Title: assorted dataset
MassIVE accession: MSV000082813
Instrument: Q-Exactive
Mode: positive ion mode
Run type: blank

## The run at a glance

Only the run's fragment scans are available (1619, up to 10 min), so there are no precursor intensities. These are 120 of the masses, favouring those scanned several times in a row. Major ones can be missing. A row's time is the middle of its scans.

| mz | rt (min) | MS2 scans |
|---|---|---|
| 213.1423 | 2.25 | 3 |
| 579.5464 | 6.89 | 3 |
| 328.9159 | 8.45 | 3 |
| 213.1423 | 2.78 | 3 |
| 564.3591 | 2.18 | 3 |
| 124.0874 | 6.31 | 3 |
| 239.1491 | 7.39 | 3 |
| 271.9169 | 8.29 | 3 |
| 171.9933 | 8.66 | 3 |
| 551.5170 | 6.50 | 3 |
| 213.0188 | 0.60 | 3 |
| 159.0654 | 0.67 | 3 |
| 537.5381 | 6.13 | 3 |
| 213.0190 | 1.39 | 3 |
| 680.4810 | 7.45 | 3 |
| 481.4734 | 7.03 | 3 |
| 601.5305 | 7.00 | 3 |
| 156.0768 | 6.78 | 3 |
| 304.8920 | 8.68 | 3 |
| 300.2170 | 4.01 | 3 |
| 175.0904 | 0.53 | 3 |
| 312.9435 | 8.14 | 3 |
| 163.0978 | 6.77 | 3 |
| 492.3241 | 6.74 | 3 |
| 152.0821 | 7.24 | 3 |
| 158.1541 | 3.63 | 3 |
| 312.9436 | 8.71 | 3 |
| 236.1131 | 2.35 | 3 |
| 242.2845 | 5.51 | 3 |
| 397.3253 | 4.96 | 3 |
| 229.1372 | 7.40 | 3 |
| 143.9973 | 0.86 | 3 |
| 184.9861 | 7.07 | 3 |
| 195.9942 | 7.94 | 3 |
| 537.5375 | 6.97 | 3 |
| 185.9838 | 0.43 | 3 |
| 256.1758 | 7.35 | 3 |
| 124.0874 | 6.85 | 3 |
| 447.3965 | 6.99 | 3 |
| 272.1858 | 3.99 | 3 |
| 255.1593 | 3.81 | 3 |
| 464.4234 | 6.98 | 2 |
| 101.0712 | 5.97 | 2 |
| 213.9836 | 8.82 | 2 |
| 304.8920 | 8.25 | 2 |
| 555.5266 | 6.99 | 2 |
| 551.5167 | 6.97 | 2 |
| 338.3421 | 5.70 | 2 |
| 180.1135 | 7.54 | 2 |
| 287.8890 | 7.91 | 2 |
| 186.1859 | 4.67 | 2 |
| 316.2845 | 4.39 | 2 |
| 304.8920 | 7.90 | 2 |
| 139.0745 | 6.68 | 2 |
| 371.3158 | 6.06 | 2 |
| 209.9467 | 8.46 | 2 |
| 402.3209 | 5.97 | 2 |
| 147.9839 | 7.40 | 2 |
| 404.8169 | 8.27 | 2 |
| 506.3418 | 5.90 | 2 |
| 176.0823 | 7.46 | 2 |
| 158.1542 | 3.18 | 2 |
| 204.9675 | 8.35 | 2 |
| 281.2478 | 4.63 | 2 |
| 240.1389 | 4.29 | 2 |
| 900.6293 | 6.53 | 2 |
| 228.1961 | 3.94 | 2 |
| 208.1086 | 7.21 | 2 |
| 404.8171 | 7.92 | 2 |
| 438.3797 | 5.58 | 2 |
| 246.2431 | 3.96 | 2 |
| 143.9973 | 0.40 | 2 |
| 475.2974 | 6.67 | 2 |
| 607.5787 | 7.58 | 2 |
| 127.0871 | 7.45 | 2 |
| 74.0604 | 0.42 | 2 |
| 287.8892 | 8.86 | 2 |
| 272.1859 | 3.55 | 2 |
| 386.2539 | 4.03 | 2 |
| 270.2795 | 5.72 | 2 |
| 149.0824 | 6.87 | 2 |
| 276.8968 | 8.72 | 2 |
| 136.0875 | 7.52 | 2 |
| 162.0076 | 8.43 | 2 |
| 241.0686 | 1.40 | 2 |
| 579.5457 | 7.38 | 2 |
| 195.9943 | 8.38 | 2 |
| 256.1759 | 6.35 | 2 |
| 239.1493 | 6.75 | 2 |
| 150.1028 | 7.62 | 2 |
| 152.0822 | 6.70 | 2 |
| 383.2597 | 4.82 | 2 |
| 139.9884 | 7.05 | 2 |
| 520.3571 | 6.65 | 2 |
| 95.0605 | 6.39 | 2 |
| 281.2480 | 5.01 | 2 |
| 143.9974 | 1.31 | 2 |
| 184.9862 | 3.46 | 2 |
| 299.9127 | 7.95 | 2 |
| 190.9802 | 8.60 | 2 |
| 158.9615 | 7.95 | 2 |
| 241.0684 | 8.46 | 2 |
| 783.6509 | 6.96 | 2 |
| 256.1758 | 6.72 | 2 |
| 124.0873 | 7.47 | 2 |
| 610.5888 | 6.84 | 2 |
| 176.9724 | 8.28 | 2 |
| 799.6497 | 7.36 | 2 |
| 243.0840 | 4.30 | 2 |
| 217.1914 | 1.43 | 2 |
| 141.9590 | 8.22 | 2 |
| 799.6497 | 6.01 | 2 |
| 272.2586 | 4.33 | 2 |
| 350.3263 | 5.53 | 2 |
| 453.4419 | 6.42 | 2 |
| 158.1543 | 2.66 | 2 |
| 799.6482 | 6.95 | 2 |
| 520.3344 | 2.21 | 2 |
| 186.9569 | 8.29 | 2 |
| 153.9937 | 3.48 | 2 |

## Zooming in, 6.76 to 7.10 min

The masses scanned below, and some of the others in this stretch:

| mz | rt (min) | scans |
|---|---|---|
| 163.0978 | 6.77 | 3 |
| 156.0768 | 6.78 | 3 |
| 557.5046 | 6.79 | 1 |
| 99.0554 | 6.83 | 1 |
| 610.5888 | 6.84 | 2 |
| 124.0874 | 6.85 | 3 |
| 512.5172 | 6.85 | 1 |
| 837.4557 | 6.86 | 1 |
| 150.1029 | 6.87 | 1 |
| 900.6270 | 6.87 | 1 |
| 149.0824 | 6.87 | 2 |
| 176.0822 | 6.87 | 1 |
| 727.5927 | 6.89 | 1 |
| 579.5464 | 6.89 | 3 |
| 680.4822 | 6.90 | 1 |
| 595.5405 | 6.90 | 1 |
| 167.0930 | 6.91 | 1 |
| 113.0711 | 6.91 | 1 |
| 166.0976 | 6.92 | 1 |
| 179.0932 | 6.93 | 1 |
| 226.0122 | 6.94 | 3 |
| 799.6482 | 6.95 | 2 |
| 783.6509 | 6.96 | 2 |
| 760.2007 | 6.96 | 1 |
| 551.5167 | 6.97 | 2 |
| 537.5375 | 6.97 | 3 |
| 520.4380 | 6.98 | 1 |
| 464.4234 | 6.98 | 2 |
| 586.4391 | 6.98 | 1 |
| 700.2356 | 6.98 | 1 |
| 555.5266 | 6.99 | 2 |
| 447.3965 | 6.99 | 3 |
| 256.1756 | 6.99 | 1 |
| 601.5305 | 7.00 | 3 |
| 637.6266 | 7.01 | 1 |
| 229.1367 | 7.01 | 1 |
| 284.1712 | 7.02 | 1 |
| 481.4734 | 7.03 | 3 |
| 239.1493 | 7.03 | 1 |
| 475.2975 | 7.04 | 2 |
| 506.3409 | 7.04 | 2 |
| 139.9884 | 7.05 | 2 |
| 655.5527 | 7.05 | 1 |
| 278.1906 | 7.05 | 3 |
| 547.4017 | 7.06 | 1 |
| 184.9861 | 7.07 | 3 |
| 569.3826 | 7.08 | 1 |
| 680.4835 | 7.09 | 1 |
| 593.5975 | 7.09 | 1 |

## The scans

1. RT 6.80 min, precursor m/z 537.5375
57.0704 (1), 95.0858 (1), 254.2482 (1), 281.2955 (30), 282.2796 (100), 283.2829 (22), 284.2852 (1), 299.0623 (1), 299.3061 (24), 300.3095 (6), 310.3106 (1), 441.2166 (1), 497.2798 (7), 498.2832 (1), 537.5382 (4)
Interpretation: [M+H]+ of C34H68N2O2; a weak lead is N-[2-(hexadecanoylamino)ethyl]hexadecanamide, CCCCCCCCCCCCCCCC(=O)NCCNC(=O)CCCCCCCCCCCCCCC or something close to it. Likely class: Fatty Acyls.
Peaks: m/z 281.2955 C18H37N2+; m/z 282.2796 C18H36NO+; m/z 299.3061 C18H39N2O+; m/z 537.5382 C34H69N2O2+ precursor

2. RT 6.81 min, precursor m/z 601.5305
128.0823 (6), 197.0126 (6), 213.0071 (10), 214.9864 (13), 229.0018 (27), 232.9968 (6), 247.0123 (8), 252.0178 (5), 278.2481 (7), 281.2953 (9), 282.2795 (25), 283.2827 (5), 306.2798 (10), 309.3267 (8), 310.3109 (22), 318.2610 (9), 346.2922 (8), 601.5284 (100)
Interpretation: Best ion formula, uncertain: C36H70N2NaO3+. This ion alone may not settle the call.

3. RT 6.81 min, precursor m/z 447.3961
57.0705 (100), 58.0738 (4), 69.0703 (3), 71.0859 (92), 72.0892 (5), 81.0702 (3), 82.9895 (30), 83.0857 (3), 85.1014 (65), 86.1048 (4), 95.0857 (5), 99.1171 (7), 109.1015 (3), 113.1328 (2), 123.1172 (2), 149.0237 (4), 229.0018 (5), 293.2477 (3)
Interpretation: Ion C26H56O3P+, likely [M+H]+ of C26H55O3P; structure open.
Peaks: m/z 57.0705 C4H9+; m/z 71.0859 C5H11+; m/z 82.9895 H4O3P+; m/z 85.1014 C6H13+; m/z 95.0857 C7H11+; m/z 99.1171 C7H15+

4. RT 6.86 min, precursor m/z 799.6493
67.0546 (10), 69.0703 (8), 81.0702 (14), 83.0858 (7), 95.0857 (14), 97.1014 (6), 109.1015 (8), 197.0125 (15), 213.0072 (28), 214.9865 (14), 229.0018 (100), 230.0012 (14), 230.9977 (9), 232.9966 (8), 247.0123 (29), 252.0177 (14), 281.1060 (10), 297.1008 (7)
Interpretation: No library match. No confident formula. By mass alone: 109.1015 C8H13+, 97.1014 C7H13+, 95.0857 C7H11+, 83.0858 C6H11+, 81.0702 C6H9+, 69.0703 C5H9+, 67.0546 C5H7+.

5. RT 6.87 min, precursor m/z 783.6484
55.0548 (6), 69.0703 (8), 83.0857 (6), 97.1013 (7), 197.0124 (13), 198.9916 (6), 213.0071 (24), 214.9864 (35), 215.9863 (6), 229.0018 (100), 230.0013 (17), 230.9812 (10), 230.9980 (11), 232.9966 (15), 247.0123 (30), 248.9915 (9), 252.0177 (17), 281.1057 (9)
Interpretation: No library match. No confident formula. By mass alone: 97.1013 C7H13+, 83.0857 C6H11+, 69.0703 C5H9+, 55.0548 C4H7+.

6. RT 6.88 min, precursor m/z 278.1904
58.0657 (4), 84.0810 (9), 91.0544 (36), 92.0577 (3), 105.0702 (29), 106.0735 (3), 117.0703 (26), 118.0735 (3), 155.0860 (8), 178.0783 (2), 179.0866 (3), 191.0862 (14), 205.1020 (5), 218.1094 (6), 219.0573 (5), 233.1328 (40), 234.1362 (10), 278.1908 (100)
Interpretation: Composition C20H24N+; not identified further. Likely class: Dibenzocycloheptenes.
Peaks: m/z 58.0657 C3H8N+; m/z 84.0810 C5H10N+ (C15H14 lost); m/z 91.0544 C7H7+ (C13H17N lost); m/z 105.0702 C8H9+ (C12H15N lost); m/z 117.0703 C9H9+ (C11H15N lost); m/z 155.0860 C12H11+ (C8H13N lost); m/z 179.0866 C14H11+ (C6H13N lost); m/z 191.0862 C15H11+ (C5H13N lost); m/z 205.1020 C16H13+ (C4H11N lost); m/z 218.1094 C17H14+•; m/z 233.1328 C18H17+ (C2H7N lost); m/z 278.1908 C20H24N+ precursor

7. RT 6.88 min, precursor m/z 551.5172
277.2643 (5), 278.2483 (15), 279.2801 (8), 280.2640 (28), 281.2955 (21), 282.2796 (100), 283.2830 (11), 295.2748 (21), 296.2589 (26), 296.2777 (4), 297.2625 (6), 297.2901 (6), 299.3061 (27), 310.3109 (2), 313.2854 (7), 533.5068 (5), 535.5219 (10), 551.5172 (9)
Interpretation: C34H67N2O3+ fits the precursor's mass; [M+H]+ of C34H66N2O3. Structure not assigned.
Peaks: m/z 277.2643 C18H33N2+; m/z 278.2483 C18H32NO+; m/z 279.2801 C18H35N2+; m/z 280.2640 C18H34NO+; m/z 281.2955 C18H37N2+; m/z 282.2796 C18H36NO+; m/z 295.2748 C18H35N2O+; m/z 296.2589 C18H34NO2+; m/z 297.2901 C18H37N2O+; m/z 299.3061 C18H39N2O+; m/z 313.2854 C18H37N2O2+; m/z 533.5068 C34H65N2O2+ (H2O lost); m/z 551.5172 C34H67N2O3+ precursor

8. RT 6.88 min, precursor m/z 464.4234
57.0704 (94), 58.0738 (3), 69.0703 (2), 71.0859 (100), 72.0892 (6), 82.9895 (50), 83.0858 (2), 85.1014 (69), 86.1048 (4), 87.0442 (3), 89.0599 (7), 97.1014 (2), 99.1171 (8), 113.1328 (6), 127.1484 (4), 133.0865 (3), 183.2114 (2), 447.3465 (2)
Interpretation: Appears at about the same time as scan 3, and together they fit one molecule, C26H55O3P, as [M+H]+ there and [M+NH4]+ here. That would make the ion C26H59NO3P+.
Peaks: m/z 57.0704 C4H9+; m/z 71.0859 C5H11+; m/z 82.9895 H4O3P+; m/z 85.1014 C6H13+; m/z 99.1171 C7H15+; m/z 113.1328 C8H17+

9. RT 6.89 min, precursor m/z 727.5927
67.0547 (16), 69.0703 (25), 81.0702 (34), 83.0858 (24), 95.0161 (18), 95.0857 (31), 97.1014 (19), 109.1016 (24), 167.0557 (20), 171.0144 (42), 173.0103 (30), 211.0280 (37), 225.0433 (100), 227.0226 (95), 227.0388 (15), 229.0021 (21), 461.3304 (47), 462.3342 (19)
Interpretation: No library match. No confident formula. By mass alone: 109.1016 C8H13+, 97.1014 C7H13+, 95.0857 C7H11+, 83.0858 C6H11+, 81.0702 C6H9+, 69.0703 C5H9+, 67.0547 C5H7+.

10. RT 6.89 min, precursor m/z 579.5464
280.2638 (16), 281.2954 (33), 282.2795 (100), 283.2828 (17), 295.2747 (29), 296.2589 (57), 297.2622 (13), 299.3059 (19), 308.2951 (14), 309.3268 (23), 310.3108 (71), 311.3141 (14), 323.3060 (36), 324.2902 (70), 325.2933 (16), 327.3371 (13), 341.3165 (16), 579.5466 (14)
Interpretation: Ion C36H71N2O3+, likely [M+H]+ of C36H70N2O3; structure open.
Peaks: m/z 280.2638 C18H34NO+; m/z 281.2954 C18H37N2+; m/z 282.2795 C18H36NO+; m/z 295.2747 C18H35N2O+; m/z 296.2589 C18H34NO2+; m/z 299.3059 C18H39N2O+; m/z 308.2951 C20H38NO+; m/z 309.3268 C20H41N2+; m/z 310.3108 C20H40NO+; m/z 323.3060 C20H39N2O+; m/z 324.2902 C20H38NO2+; m/z 327.3371 C20H43N2O+; m/z 341.3165 C20H41N2O2+; m/z 579.5466 C36H71N2O3+ precursor
Structure candidates for C36H70N2O3 [M+H]+, most likely first: CCCCCCCCCCCCCCCC(=O)NCCN(C(C)=O)C(=O)CCCCCCCCCCCCCCC (in silico) (0.13); CCCCCCCCCCCCCCCC(=O)N(CCNC(C)=O)C(=O)CCCCCCCCCCCCCCC (in silico) (0.03); other (0.84)

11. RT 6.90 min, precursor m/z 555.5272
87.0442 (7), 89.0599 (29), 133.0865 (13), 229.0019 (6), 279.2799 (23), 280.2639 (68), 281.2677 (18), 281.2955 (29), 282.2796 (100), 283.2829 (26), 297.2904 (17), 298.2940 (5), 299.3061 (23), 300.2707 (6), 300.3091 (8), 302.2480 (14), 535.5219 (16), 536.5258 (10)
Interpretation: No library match. No confident formula. Neutral losses: HF to 535.5219. By mass alone: 133.0865 C6H13O3+, 89.0599 C4H9O2+, 87.0442 C4H7O2+. Possible markers: 89.0599 (polyethylene glycol unit).

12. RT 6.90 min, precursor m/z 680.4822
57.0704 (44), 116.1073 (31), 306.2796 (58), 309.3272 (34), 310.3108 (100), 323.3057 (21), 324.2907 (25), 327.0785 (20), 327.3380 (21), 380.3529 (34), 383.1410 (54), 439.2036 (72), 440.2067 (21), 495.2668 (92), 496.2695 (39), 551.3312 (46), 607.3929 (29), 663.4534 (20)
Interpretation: Best ion formula, uncertain: C42H67NO4P+.
Peaks: m/z 57.0704 C4H9+; m/z 306.2796 C20H36NO+; m/z 310.3108 C20H40NO+; m/z 327.0785 C18H16O4P+; m/z 383.1410 C22H24O4P+; m/z 439.2036 C26H32O4P+; m/z 495.2668 C30H40O4P+ (C12H27N lost); m/z 551.3312 C34H48O4P+ (C8H19N lost); m/z 607.3929 C38H56O4P+ (C4H11N lost); m/z 663.4534 C42H64O4P+ (NH3 lost)

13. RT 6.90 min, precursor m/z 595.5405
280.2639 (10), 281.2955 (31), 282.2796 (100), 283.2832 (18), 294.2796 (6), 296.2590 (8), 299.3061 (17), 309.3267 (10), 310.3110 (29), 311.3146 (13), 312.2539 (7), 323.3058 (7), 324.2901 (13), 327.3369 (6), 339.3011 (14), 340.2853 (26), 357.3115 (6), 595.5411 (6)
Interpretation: Best ion formula, uncertain: C36H71N2O4+.
Peaks: m/z 280.2639 C18H34NO+; m/z 281.2955 C18H37N2+; m/z 282.2796 C18H36NO+; m/z 294.2796 C19H36NO+; m/z 296.2590 C18H34NO2+; m/z 299.3061 C18H39N2O+; m/z 309.3267 C20H41N2+; m/z 310.3110 C20H40NO+; m/z 312.2539 C18H34NO3+; m/z 323.3058 C20H39N2O+; m/z 324.2901 C20H38NO2+; m/z 327.3369 C20H43N2O+; m/z 339.3011 C20H39N2O2+; m/z 340.2853 C20H38NO3+; m/z 357.3115 C20H41N2O3+; m/z 595.5411 C36H71N2O4+ precursor

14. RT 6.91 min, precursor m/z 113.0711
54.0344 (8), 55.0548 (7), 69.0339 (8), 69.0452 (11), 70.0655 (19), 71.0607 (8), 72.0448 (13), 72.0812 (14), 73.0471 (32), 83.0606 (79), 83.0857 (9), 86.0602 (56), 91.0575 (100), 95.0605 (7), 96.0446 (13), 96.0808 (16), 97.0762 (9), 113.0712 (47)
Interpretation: Ion C5H9N2O+, likely [M+H]+ of C5H8N2O; structure open.
Peaks: m/z 54.0344 C3H4N+ (C2H5NO lost); m/z 55.0548 C4H7+ (CH2N2O lost); m/z 69.0339 C4H5O+ (CH4N2 lost); m/z 69.0452 C3H5N2+ (C2H4O lost); m/z 70.0655 C4H8N+ (HNCO lost); m/z 71.0607 C3H7N2+ (C2H2O lost); m/z 72.0448 C3H6NO+ (C2H3N lost); m/z 83.0606 C4H7N2+ (CH2O lost); m/z 86.0602 C4H8NO+ (HCN lost); m/z 95.0605 C5H7N2+ (H2O lost); m/z 96.0446 C5H6NO+ (NH3 lost); m/z 113.0712 C5H9N2O+ precursor

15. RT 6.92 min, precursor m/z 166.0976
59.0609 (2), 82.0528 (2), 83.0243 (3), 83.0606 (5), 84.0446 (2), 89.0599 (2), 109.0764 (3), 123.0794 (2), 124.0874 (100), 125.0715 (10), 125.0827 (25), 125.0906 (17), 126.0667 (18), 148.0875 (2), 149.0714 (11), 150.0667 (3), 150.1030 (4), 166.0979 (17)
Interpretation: Ion C8H12N3O+, likely [M+H]+ of C8H11N3O; structure open.
Peaks: m/z 83.0606 C4H7N2+ (C4H5NO lost); m/z 124.0874 C6H10N3+ (C2H2O lost); m/z 125.0715 C6H9N2O+ (C2H3N lost); m/z 126.0667 C5H8N3O+ (C3H4 lost); m/z 149.0714 C8H9N2O+ (NH3 lost); m/z 166.0979 C8H12N3O+ precursor
Structure candidates for C8H11N3O [M+H]+, most likely first: N-(2,5-dimethylpyrimidin-4-yl)acetamide, CC(=O)Nc1nc(C)ncc1C (in silico) (0.09); CC(=O)Nc1cnc(C)nc1C (in silico) (0.04); CC(=O)Nc1nc(C)cnc1C (in silico) (0.04); other (0.83)

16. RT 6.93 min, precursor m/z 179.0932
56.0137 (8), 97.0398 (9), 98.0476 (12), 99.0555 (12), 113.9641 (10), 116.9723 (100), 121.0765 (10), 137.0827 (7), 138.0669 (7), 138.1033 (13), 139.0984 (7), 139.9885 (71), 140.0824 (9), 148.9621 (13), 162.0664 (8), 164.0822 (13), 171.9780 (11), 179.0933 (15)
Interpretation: Best ion formula, uncertain: C8H11N4O+. This spectrum alone may not be enough to confirm it. Much of the strong signal is not assigned to this ion.

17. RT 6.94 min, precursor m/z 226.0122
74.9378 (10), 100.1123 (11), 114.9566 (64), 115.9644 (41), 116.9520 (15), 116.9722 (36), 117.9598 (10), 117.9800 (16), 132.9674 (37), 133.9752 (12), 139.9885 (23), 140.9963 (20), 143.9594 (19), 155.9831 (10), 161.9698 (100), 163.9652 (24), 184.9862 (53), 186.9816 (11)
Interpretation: Reads as inorganic or metal-containing ion.

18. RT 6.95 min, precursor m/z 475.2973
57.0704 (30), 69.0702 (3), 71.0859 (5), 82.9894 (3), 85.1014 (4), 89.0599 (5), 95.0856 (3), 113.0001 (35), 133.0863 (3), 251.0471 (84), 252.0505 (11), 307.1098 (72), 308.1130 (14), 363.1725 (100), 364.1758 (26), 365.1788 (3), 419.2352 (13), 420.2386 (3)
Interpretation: Ion C28H44O4P+, likely [M+H]+ of C28H43O4P; structure open. Likely class: Organic phosphoric acids and derivatives.
Peaks: m/z 57.0704 C4H9+; m/z 71.0859 C5H11+; m/z 85.1014 C6H13+; m/z 113.0001 CH6O4P+; m/z 251.0471 C12H12O4P+; m/z 307.1098 C16H20O4P+ (C12H24 lost); m/z 363.1725 C20H28O4P+ (C8H16 lost); m/z 419.2352 C24H36O4P+ (C4H8 lost)

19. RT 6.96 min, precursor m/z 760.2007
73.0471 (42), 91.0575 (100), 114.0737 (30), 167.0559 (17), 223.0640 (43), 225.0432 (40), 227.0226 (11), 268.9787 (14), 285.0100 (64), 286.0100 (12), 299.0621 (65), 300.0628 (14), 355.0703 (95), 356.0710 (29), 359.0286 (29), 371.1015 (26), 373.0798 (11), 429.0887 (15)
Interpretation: Reads as siloxane background ion.

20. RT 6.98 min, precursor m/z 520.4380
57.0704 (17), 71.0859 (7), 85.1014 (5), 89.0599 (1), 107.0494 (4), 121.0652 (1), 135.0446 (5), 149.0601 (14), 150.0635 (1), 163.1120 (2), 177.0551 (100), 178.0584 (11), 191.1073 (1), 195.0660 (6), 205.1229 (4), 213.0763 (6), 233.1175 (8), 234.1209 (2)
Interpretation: Ion C32H58NO4+, likely [M+NH4]+ of C32H54O4; structure open.
Peaks: m/z 57.0704 C4H9+; m/z 71.0859 C5H11+; m/z 85.1014 C6H13+; m/z 107.0494 C7H7O+; m/z 135.0446 C8H7O2+; m/z 149.0601 C9H9O2+; m/z 177.0551 C10H9O3+; m/z 195.0660 C10H11O4+; m/z 205.1229 C13H17O2+; m/z 233.1175 C14H17O3+

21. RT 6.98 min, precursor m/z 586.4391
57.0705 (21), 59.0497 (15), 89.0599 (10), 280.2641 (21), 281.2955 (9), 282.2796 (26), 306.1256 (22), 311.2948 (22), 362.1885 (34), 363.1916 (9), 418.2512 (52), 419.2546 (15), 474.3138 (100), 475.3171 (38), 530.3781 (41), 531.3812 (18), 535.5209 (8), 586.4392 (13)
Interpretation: Ion C36H61NO3P+, likely [M+H]+ of C36H60NO3P; structure open. Likely class: Benzene and substituted derivatives.
Peaks: m/z 57.0705 C4H9+; m/z 306.1256 C16H21NO3P+; m/z 362.1885 C20H29NO3P+; m/z 418.2512 C24H37NO3P+ (C12H24 lost); m/z 474.3138 C28H45NO3P+ (C8H16 lost); m/z 530.3781 C32H53NO3P+ (C4H8 lost); m/z 586.4392 C36H61NO3P+ precursor
Structure candidates for C36H60NO3P [M+H]+, most likely first: CCCCN(CCCC)P(=O)(Oc1ccc(C(C)(C)C)cc1C(C)(C)C)Oc1ccc(C(C)(C)C)cc1C(C)(C)C (in silico) (0.11); CC(C)(C)c1cc(C(C)(C)C)c(OP(N)(=O)Oc2c(C(C)(C)C)cc(C(C)(C)C)cc2C(C)(C)C)c(C(C)(C)C)c1 (in silico) (0.03); other (0.86)

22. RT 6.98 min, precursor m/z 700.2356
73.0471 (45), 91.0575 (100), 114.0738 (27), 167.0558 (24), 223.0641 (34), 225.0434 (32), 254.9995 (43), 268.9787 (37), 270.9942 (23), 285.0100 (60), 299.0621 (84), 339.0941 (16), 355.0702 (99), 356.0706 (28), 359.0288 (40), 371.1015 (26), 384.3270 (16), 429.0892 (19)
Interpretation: Reads as siloxane background ion.

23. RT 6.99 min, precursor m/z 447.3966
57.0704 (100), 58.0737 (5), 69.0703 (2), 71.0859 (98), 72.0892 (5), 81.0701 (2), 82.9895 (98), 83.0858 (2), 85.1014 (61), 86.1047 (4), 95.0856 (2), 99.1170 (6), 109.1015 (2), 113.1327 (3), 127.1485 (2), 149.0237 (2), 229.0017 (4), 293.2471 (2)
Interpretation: Ion C26H56O3P+, likely [M+H]+ of C26H55O3P; structure open.
Peaks: m/z 57.0704 C4H9+; m/z 71.0859 C5H11+; m/z 82.9895 H4O3P+; m/z 85.1014 C6H13+; m/z 99.1170 C7H15+

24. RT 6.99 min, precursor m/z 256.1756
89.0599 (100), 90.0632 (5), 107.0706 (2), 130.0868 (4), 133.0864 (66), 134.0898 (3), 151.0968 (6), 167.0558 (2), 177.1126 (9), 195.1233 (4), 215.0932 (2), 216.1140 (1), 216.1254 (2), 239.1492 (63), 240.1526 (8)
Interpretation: Best structure, with high confidence: pentaethylene glycol, OCCOCCOCCOCCOCCO (C10H22O6, [M+NH4]+). Likely class: Organooxygen compounds.
Peaks: m/z 89.0599 C4H9O2+ (*CCOCCO); m/z 133.0864 C6H13O3+ (*CCOCCOCCO); m/z 151.0968 C6H15O4+ (*OCCOCCOCCO); m/z 177.1126 C8H17O4+ (*CCOCCOCCOCCO); m/z 239.1492 C10H23O6+ (NH3 lost)
Structure candidates for C10H22O6 [M+NH4]+, most likely first: pentaethylene glycol, OCCOCCOCCOCCOCCO (0.91); other (0.09)

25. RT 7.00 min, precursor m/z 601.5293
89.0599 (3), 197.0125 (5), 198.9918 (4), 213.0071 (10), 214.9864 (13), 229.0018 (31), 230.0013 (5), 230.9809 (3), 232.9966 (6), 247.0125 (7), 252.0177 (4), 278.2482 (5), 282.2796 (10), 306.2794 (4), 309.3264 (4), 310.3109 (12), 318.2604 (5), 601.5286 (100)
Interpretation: Best ion formula, uncertain: C36H70N2NaO3+. This ion alone may not settle the call.

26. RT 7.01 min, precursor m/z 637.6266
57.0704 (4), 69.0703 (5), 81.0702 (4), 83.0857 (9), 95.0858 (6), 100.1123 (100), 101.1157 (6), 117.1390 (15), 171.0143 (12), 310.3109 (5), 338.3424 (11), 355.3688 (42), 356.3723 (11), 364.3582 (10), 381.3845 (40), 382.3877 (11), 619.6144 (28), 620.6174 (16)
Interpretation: Ion C40H81N2O3+, likely [M+H]+ of C40H80N2O3; structure open. Likely class: Fatty Acyls.
Peaks: m/z 69.0703 C5H9+; m/z 81.0702 C6H9+; m/z 83.0857 C6H11+; m/z 95.0858 C7H11+; m/z 100.1123 C6H14N+; m/z 117.1390 C6H17N2+; m/z 310.3109 C20H40NO+; m/z 338.3424 C22H44NO+; m/z 355.3688 C22H47N2O+; m/z 364.3582 C24H46NO+; m/z 381.3845 C24H49N2O+; m/z 619.6144 C40H79N2O2+ (H2O lost)

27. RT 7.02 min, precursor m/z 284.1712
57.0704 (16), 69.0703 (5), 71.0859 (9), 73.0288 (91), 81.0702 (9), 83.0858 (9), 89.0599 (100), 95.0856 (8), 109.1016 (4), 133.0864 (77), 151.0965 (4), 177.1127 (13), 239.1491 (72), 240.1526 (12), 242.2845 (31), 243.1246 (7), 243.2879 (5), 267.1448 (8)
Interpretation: Ion C11H26NO7+, likely [M+NH4]+ of C11H22O7; structure open.
Peaks: m/z 57.0704 C4H9+; m/z 69.0703 C5H9+; m/z 71.0859 C5H11+; m/z 73.0288 C3H5O2+; m/z 81.0702 C6H9+; m/z 83.0858 C6H11+; m/z 89.0599 C4H9O2+ (C7H17NO5 lost); m/z 95.0856 C7H11+; m/z 109.1016 C8H13+; m/z 133.0864 C6H13O3+ (C5H13NO4 lost); m/z 151.0965 C6H15O4+ (C5H11NO3 lost); m/z 177.1127 C8H17O4+ (C3H9NO3 lost); m/z 239.1491 C10H23O6+ (CH3NO lost); m/z 267.1448 C11H23O7+ (NH3 lost)
Structure candidates for C11H22O7 [M+NH4]+, most likely first: O=COCCOCCOCCOCCOCCO (in silico) (0.18); other (0.82)

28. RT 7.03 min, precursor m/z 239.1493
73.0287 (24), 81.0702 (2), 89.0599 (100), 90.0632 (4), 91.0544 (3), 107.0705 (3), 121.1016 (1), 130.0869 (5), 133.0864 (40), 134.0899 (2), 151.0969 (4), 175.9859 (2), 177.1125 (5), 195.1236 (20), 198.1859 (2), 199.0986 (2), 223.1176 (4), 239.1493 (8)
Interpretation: Appears at about the same time as scan 24, and the two masses fit one molecule, C10H22O6, as [M+NH4]+ there and [M+H]+ here. [M+H]+ of C10H22O6, probably pentaethylene glycol, OCCOCCOCCOCCOCCO. Likely class: Organooxygen compounds.
Peaks: m/z 73.0287 C3H5O2+; m/z 89.0599 C4H9O2+ (*CCOCCO); m/z 133.0864 C6H13O3+ (*CCOCCOCCO); m/z 151.0969 C6H15O4+ (*OCCOCCOCCO); m/z 177.1125 C8H17O4+ (*CCOCCOCCOCCO); m/z 195.1236 C8H19O5+ (C2H4O lost); m/z 223.1176 C9H19O6+ (CH4 lost); m/z 239.1493 C10H23O6+ precursor
Structure candidates for C10H22O6 [M+H]+, most likely first: pentaethylene glycol, OCCOCCOCCOCCOCCO (0.87); other (0.13)

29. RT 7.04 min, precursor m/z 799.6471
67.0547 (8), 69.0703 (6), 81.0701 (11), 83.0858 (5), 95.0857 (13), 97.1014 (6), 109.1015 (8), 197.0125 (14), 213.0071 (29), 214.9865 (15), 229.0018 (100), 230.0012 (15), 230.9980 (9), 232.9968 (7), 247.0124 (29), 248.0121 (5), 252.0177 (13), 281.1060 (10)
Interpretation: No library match. No confident formula. By mass alone: 109.1015 C8H13+, 97.1014 C7H13+, 95.0857 C7H11+, 83.0858 C6H11+, 81.0701 C6H9+, 69.0703 C5H9+, 67.0547 C5H7+.

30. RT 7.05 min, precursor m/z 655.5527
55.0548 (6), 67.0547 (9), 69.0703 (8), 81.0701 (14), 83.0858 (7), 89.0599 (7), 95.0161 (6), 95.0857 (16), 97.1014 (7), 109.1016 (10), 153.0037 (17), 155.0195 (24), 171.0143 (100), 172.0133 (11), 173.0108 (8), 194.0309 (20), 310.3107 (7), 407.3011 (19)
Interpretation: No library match. No confident formula. By mass alone: 109.1016 C8H13+, 97.1014 C7H13+, 95.0857 C7H11+, 89.0599 C4H9O2+, 83.0858 C6H11+, 81.0701 C6H9+, 69.0703 C5H9+, 67.0547 C5H7+, 55.0548 C4H7+.

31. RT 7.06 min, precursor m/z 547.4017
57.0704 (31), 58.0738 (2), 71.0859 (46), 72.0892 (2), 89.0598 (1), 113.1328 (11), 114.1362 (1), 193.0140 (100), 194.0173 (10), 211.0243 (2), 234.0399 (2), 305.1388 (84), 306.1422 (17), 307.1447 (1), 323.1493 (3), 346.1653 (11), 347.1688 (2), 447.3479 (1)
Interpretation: Ion C33H55O6+, likely [M+H]+ of C33H54O6; structure open. Likely class: Benzene and substituted derivatives.
Peaks: m/z 57.0704 C4H9+; m/z 71.0859 C5H11+; m/z 113.1328 C8H17+; m/z 193.0140 C9H5O5+; m/z 305.1388 C17H21O5+

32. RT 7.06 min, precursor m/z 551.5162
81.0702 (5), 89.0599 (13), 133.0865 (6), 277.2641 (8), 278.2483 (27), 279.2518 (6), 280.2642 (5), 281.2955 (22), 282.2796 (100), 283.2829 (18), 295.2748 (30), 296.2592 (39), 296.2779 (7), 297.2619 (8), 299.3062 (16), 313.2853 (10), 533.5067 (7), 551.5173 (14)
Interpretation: Best ion formula, uncertain: C34H67N2O3+.
Peaks: m/z 81.0702 C6H9+; m/z 277.2641 C18H33N2+; m/z 278.2483 C18H32NO+; m/z 280.2642 C18H34NO+; m/z 281.2955 C18H37N2+; m/z 282.2796 C18H36NO+; m/z 295.2748 C18H35N2O+; m/z 296.2592 C18H34NO2+; m/z 299.3062 C18H39N2O+; m/z 313.2853 C18H37N2O2+; m/z 533.5067 C34H65N2O2+ (H2O lost); m/z 551.5173 C34H67N2O3+ precursor

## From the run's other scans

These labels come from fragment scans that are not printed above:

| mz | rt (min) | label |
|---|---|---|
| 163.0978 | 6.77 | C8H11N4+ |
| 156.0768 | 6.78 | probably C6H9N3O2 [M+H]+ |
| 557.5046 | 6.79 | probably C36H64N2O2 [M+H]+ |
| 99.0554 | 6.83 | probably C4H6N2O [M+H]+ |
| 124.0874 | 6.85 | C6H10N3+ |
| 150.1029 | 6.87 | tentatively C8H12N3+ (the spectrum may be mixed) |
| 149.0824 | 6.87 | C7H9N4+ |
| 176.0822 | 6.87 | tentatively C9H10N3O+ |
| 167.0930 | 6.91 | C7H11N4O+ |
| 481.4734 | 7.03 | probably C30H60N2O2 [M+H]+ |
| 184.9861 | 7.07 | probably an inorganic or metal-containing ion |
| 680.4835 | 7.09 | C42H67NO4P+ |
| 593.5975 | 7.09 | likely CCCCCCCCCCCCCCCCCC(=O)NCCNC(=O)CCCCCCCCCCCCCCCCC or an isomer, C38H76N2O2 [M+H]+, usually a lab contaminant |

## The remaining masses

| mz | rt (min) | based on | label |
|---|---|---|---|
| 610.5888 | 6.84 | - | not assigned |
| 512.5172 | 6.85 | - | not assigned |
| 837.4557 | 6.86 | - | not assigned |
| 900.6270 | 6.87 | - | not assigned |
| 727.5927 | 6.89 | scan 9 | not assigned |
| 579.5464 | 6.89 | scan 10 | probably C36H70N2O3 [M+H]+ |
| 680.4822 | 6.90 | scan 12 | tentatively C42H67NO4P+ |
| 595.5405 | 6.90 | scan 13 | tentatively C36H71N2O4+ |
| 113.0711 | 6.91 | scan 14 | probably C5H8N2O [M+H]+ |
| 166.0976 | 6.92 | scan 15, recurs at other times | probably C8H11N3O [M+H]+ (perhaps background, or a peak's tail) |
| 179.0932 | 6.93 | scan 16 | tentatively C8H11N4O+ (the spectrum may be mixed) |
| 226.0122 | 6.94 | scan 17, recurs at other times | probably an inorganic or metal-containing ion (perhaps background, or a peak's tail) |
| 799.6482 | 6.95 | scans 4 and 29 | not assigned |
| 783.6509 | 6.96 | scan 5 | not assigned |
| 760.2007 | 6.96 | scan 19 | probably a siloxane background ion |
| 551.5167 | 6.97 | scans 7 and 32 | probably C34H66N2O3 [M+H]+ |
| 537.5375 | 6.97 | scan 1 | tentatively N-[2-(hexadecanoylamino)ethyl]hexadecanamide or an isomer, C34H68N2O2 [M+H]+, usually a lab contaminant |
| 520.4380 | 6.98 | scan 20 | probably C32H54O4 [M+NH4]+ |
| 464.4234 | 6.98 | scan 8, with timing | probably [M+NH4]+ of the molecule that gives 447.3965 (C26H55O3P) |
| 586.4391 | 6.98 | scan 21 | probably C36H60NO3P [M+H]+ |
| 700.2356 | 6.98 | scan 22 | probably a siloxane background ion |
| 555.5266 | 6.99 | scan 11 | not assigned |
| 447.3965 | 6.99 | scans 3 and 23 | probably C26H55O3P [M+H]+ |
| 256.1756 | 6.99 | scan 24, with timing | probably [M+NH4]+ of the molecule that gives 239.1493 (likely pentaethylene glycol), usually a lab contaminant |
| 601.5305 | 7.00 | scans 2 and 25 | tentatively C36H70N2NaO3+ |
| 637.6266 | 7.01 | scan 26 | probably C40H80N2O3 [M+H]+ |
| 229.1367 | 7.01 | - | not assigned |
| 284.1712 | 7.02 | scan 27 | probably C11H22O7 [M+NH4]+ |
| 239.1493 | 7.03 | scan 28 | likely pentaethylene glycol, C10H22O6 [M+H]+, usually a lab contaminant |
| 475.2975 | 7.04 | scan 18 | probably C28H43O4P [M+H]+ |
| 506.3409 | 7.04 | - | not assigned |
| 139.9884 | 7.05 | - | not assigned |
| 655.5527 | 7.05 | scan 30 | not assigned |
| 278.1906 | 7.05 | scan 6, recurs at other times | C20H24N+ (perhaps background, or a peak's tail) |
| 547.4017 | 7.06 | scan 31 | probably C33H54O6 [M+H]+ |
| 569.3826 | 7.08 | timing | probably [M+Na]+ of the molecule that gives 547.4017 (C33H54O6) |

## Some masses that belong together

- At 6.99 min, 2 masses probably come from one molecule, C26H55O3P: 447.3965 [M+H]+ and 464.4234 [M+NH4]+.
- At 7.03 min, 2 masses probably come from one molecule, likely pentaethylene glycol (C10H22O6), usually a lab contaminant: 239.1493 [M+H]+ and 256.1756 [M+NH4]+.
- At 7.06 min, 2 masses probably come from one molecule, C33H54O6: 547.4017 [M+H]+ and 569.3826 [M+Na]+.